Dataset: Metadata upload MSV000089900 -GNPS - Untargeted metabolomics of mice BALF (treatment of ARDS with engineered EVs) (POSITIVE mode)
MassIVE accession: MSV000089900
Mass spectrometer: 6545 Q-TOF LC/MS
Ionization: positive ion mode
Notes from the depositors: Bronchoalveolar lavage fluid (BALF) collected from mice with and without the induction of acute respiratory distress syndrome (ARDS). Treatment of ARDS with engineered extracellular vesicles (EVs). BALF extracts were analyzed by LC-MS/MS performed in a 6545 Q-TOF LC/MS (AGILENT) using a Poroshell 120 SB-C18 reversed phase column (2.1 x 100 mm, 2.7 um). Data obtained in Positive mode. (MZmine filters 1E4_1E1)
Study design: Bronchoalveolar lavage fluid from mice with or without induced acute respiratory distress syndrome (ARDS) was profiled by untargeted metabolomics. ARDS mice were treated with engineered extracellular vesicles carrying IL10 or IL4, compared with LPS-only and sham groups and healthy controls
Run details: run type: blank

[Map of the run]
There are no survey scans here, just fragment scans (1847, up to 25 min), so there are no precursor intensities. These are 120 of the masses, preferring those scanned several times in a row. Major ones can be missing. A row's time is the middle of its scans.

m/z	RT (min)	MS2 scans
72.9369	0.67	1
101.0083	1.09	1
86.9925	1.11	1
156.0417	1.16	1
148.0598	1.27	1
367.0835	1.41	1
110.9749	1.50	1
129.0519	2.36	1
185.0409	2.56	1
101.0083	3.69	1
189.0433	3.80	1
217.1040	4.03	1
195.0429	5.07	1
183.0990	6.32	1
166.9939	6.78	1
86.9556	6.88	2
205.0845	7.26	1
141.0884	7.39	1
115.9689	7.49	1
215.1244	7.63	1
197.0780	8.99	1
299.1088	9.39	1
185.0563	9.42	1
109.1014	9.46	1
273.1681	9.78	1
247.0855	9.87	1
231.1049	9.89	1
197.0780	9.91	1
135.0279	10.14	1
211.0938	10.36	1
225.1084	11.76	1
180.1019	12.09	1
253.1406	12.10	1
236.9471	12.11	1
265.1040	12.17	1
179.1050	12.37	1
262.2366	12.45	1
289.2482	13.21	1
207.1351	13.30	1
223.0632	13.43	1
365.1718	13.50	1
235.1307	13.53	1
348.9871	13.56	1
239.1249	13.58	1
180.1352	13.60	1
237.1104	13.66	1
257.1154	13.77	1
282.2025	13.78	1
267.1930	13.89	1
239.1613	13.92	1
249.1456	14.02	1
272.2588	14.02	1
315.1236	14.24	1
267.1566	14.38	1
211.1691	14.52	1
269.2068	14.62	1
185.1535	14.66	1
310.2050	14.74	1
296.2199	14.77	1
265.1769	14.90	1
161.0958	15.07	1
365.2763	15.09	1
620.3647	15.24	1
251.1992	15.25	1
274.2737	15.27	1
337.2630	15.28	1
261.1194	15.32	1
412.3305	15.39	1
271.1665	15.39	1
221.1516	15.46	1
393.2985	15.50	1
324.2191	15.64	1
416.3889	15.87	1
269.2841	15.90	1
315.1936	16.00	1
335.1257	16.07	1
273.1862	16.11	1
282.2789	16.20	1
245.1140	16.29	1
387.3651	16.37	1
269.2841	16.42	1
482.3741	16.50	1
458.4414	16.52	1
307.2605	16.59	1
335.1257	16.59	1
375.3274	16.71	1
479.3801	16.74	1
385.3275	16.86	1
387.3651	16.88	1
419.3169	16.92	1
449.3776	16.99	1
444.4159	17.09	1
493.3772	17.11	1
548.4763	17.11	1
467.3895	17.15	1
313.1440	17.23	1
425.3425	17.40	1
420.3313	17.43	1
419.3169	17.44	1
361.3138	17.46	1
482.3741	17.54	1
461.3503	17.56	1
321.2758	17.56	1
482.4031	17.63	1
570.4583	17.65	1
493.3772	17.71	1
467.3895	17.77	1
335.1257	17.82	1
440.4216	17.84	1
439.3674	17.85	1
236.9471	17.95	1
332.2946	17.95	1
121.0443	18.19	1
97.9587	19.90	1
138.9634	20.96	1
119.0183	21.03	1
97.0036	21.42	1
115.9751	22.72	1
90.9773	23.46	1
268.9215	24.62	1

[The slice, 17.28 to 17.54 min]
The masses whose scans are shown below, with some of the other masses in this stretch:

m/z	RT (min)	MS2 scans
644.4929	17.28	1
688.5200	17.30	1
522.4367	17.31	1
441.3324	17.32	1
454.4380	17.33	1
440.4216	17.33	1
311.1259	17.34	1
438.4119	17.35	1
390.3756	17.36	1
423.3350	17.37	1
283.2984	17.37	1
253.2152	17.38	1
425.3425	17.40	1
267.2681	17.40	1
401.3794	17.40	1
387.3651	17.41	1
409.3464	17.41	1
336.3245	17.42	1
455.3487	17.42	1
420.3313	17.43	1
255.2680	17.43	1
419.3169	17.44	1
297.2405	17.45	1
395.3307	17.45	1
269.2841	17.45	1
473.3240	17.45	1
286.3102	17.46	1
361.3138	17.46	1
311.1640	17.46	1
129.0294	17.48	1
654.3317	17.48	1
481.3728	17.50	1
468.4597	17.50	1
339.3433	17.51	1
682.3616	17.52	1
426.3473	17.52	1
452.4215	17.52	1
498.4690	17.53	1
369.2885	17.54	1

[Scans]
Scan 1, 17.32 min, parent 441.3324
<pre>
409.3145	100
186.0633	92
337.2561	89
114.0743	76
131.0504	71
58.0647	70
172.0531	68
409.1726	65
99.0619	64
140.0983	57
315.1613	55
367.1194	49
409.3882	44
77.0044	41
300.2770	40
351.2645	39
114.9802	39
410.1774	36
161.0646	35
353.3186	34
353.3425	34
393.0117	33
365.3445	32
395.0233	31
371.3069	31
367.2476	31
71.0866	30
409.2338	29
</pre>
Formula: undetermined. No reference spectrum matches.

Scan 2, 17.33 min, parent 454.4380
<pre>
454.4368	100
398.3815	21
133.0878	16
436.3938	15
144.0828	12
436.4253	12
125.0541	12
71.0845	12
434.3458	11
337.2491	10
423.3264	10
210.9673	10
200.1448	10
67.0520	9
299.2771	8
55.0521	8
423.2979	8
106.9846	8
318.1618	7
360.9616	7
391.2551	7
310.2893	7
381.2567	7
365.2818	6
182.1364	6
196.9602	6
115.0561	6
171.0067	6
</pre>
Precursor loses H2O to 436.4253. Formula: undetermined. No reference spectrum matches.

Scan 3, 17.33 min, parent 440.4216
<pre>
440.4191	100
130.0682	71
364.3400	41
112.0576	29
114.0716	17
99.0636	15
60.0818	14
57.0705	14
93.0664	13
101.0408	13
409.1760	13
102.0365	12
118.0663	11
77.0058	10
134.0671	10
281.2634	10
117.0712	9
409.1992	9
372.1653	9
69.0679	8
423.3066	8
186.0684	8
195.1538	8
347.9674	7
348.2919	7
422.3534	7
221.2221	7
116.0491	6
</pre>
Formula: undetermined. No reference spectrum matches.

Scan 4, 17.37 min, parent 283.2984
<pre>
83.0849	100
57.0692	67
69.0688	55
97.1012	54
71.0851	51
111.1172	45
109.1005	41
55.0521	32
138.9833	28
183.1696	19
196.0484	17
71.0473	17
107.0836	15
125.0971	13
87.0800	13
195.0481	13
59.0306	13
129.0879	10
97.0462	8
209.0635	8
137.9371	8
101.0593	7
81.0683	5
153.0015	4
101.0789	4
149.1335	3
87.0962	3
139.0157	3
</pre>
Likely formula C19H38O ([M+H]+, ion C19H39O+).

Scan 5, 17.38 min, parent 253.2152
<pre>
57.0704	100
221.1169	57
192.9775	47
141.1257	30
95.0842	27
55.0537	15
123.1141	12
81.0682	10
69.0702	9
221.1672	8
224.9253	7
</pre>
Formula: undetermined. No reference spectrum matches.

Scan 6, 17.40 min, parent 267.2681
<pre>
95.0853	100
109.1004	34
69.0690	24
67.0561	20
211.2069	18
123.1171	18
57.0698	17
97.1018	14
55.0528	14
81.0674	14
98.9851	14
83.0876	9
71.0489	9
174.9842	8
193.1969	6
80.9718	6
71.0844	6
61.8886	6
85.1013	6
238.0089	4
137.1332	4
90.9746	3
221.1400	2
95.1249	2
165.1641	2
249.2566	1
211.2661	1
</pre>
Precursor loses C4H8 to 211.2069. Ion formula C18H35O+; adduct and structure open.

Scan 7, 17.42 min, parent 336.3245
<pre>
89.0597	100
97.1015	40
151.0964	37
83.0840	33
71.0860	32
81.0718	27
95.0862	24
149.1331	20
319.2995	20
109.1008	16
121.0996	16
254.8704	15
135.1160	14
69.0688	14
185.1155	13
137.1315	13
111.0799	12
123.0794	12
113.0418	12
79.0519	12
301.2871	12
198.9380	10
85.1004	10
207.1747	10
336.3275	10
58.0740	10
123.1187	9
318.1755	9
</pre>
Precursor loses NH3 to 319.2995, H2O + NH3 to 301.2871. Tentative composition C22H42NO+. This scan alone may not settle the call.

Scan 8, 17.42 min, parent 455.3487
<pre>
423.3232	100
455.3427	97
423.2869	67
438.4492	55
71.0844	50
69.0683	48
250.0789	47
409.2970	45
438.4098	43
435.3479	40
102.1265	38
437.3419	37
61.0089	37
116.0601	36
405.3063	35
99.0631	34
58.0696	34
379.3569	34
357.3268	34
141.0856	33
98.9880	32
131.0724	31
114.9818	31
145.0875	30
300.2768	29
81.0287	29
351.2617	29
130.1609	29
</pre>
Precursor loses CH4O to 423.3232. Formula: undetermined. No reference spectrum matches.

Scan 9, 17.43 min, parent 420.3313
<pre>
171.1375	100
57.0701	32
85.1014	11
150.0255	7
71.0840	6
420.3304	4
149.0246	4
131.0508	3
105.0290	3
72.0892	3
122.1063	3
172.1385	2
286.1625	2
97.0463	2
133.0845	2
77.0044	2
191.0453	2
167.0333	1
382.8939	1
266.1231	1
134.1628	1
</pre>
Likely Triethylene glycol bis(2-ethylhexanoate), CCCCC(CC)C(=O)OCCOCCOCCOC(=O)C(CC)CCCC (C22H42O6, [M+NH4]+).
Chance of each structure for C22H42O6 [M+NH4]+: Triethylene glycol bis(2-ethylhexanoate), CCCCC(CC)C(=O)OCCOCCOCCOC(=O)C(CC)CCCC, p=0.74 | other, p=0.26

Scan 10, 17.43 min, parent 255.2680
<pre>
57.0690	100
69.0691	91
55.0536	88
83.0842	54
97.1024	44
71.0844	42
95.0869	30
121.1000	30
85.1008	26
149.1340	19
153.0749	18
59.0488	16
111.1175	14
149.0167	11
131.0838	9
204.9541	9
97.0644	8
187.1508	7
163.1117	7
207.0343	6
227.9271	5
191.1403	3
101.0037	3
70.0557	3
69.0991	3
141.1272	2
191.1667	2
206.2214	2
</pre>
Ion formula C17H35O+; adduct and structure open.

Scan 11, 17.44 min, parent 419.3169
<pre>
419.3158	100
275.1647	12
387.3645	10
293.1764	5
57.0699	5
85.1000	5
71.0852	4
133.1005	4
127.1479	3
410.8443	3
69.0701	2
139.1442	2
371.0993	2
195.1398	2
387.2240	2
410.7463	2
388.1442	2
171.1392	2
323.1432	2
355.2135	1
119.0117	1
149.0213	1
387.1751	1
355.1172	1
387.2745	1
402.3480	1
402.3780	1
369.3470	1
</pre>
Tentative composition C26H43O4+.
Chance of each structure for C26H42O4 [M+H]+: Bis(3,5,5-trimethylhexyl) phthalate, CC(CCOC(=O)c1ccccc1C(=O)OCCC(C)CC(C)(C)C)CC(C)(C)C, p=0.15 | other, p=0.85

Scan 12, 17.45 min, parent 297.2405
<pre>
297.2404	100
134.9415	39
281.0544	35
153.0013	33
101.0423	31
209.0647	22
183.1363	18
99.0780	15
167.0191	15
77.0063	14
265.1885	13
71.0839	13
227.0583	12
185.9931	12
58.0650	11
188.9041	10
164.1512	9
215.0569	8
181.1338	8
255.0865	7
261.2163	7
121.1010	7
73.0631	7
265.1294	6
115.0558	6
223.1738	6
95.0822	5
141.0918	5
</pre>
Precursor loses 2 H2O to 261.2163. Formula: undetermined. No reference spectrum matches.

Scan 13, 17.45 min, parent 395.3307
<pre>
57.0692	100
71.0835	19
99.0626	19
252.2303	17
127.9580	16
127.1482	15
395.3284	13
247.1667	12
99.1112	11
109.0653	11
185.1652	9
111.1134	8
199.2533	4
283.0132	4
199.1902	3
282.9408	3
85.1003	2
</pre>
Tentative formulas, best first: C28H43O+, score 0.23. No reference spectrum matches.

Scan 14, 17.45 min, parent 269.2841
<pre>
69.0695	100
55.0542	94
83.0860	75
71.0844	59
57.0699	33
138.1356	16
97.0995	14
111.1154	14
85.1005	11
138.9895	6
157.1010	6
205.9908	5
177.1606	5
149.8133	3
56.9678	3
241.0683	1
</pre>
Ion formula C18H37O+; adduct and structure open.

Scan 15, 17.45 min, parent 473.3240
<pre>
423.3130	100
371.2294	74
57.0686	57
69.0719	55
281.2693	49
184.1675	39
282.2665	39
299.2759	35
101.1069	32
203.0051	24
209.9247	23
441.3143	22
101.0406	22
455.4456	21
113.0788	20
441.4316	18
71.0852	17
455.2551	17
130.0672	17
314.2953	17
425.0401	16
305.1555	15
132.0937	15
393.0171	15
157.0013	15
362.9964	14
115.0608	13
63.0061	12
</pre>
Formula: undetermined. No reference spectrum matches.

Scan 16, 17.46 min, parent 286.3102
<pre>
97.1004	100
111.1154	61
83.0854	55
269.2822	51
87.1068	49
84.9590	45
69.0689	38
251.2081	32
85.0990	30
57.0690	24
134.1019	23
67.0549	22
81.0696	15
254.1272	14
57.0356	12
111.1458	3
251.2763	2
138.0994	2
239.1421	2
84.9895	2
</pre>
Precursor loses NH3 to 269.2822. Tentative composition C18H40NO+.

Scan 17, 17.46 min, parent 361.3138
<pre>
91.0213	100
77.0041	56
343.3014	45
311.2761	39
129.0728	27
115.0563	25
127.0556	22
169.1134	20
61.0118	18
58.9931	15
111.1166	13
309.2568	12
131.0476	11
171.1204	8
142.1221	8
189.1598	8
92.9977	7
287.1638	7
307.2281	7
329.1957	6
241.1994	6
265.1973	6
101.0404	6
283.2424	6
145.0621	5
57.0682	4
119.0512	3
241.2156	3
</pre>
Precursor loses H2O to 343.3014. Tentative composition C21H45O2S+.
Chance of each structure for C21H44O2S [M+H]+: 3-octadecylsulfanylpropane-1,2-diol, CCCCCCCCCCCCCCCCCCSCC(O)CO, p=0.38 | 1-octadecylsulfinylpropan-2-ol, CCCCCCCCCCCCCCCCCCS(=O)CC(C)O, p=0.07 | other, p=0.55

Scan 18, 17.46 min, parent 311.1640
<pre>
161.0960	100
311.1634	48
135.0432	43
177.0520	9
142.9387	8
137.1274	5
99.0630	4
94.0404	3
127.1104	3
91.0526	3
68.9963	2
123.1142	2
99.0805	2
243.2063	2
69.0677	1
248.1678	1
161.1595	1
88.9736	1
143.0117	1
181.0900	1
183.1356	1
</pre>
Avobenzone, COc1ccc(C(=O)CC(=O)c2ccc(C(C)(C)C)cc2)cc1; C20H22O3, [M+H]+. No standard was run.
Chance of each structure for C20H22O3 [M+H]+: Avobenzone, COc1ccc(C(=O)CC(=O)c2ccc(C(C)(C)C)cc2)cc1, p=0.94 | other, p=0.06

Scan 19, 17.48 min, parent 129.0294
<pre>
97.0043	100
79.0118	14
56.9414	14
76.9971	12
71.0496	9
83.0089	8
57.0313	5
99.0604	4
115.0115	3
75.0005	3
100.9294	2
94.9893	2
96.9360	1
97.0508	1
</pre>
Tentative formulas, best first: C4H5N2O3+, score 0.37. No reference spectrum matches.

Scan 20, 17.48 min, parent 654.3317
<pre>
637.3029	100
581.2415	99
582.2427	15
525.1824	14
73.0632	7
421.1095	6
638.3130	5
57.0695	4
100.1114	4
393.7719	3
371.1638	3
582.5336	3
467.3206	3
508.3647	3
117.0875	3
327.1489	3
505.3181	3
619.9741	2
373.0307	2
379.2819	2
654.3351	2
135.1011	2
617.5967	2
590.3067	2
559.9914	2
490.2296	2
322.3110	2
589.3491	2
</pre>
Precursor loses NH3 to 637.3029. Tentatively CC(C)(C)c1ccc(OP2(=O)OCC3(CO2)COP(=O)(Oc2ccc(C(C)(C)C)cc2C(C)(C)C)OC3)c(C(C)(C)C)c1 (C33H50O8P2, [M+NH4]+). This scan alone may not settle the call.
Chance of each structure for C33H50O8P2 [M+NH4]+: CC(C)(C)c1ccc(OP2(=O)OCC3(CO2)COP(=O)(Oc2ccc(C(C)(C)C)cc2C(C)(C)C)OC3)c(C(C)(C)C)c1, p=0.56 | other, p=0.44

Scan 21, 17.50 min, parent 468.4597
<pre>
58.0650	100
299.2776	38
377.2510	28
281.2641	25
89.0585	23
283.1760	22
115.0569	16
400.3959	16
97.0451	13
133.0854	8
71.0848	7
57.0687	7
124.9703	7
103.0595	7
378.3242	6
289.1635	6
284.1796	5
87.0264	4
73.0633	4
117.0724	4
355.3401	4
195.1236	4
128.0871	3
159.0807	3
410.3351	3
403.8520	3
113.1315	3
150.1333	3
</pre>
Precursor loses C5H8 to 400.3959. Formula: undetermined. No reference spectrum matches.

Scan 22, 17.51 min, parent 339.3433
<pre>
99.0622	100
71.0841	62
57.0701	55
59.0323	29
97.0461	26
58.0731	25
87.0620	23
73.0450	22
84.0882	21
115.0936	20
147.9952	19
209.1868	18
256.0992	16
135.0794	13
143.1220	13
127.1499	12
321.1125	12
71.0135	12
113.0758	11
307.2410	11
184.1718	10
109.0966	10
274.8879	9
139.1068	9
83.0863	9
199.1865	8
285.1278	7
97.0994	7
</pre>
Formula: undetermined. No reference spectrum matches.

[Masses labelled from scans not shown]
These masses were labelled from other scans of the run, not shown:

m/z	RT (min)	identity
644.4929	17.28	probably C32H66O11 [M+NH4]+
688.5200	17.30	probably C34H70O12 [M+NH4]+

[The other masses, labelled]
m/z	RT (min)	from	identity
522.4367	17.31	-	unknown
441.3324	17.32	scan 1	unknown
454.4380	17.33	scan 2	unknown
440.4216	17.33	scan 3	unknown
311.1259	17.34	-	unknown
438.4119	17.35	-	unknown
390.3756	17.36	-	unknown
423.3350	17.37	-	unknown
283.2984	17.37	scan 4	probably C19H38O [M+H]+
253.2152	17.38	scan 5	unknown
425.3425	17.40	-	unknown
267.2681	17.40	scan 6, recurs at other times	C18H35O+ (perhaps background, or a peak's tail)
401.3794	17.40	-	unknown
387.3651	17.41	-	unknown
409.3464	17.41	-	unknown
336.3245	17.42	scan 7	tentatively C22H42NO+
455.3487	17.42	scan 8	unknown
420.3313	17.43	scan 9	likely Triethylene glycol bis(2-ethylhexanoate), C22H42O6 [M+NH4]+, usually a lab contaminant
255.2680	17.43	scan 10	C17H35O+
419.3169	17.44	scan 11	tentatively C26H43O4+
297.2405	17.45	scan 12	unknown
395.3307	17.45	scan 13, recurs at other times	unknown (perhaps background, or a peak's tail)
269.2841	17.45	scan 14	C18H37O+
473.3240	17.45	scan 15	unknown
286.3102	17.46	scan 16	tentatively C18H40NO+
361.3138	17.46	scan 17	tentatively C21H45O2S+
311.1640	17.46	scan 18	Avobenzone, C20H22O3 [M+H]+
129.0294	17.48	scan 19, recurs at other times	unknown (perhaps background, or a peak's tail)
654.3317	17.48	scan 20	tentatively CC(C)(C)c1ccc(OP2(=O)OCC3(CO2)COP(=O)(Oc2ccc(C(C)(C)C)cc2C(C)(C)C)OC3)c(C(C)(C)C)c1, C33H50O8P2 [M+NH4]+, usually a lab contaminant
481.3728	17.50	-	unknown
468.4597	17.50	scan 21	unknown
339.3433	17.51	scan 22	unknown
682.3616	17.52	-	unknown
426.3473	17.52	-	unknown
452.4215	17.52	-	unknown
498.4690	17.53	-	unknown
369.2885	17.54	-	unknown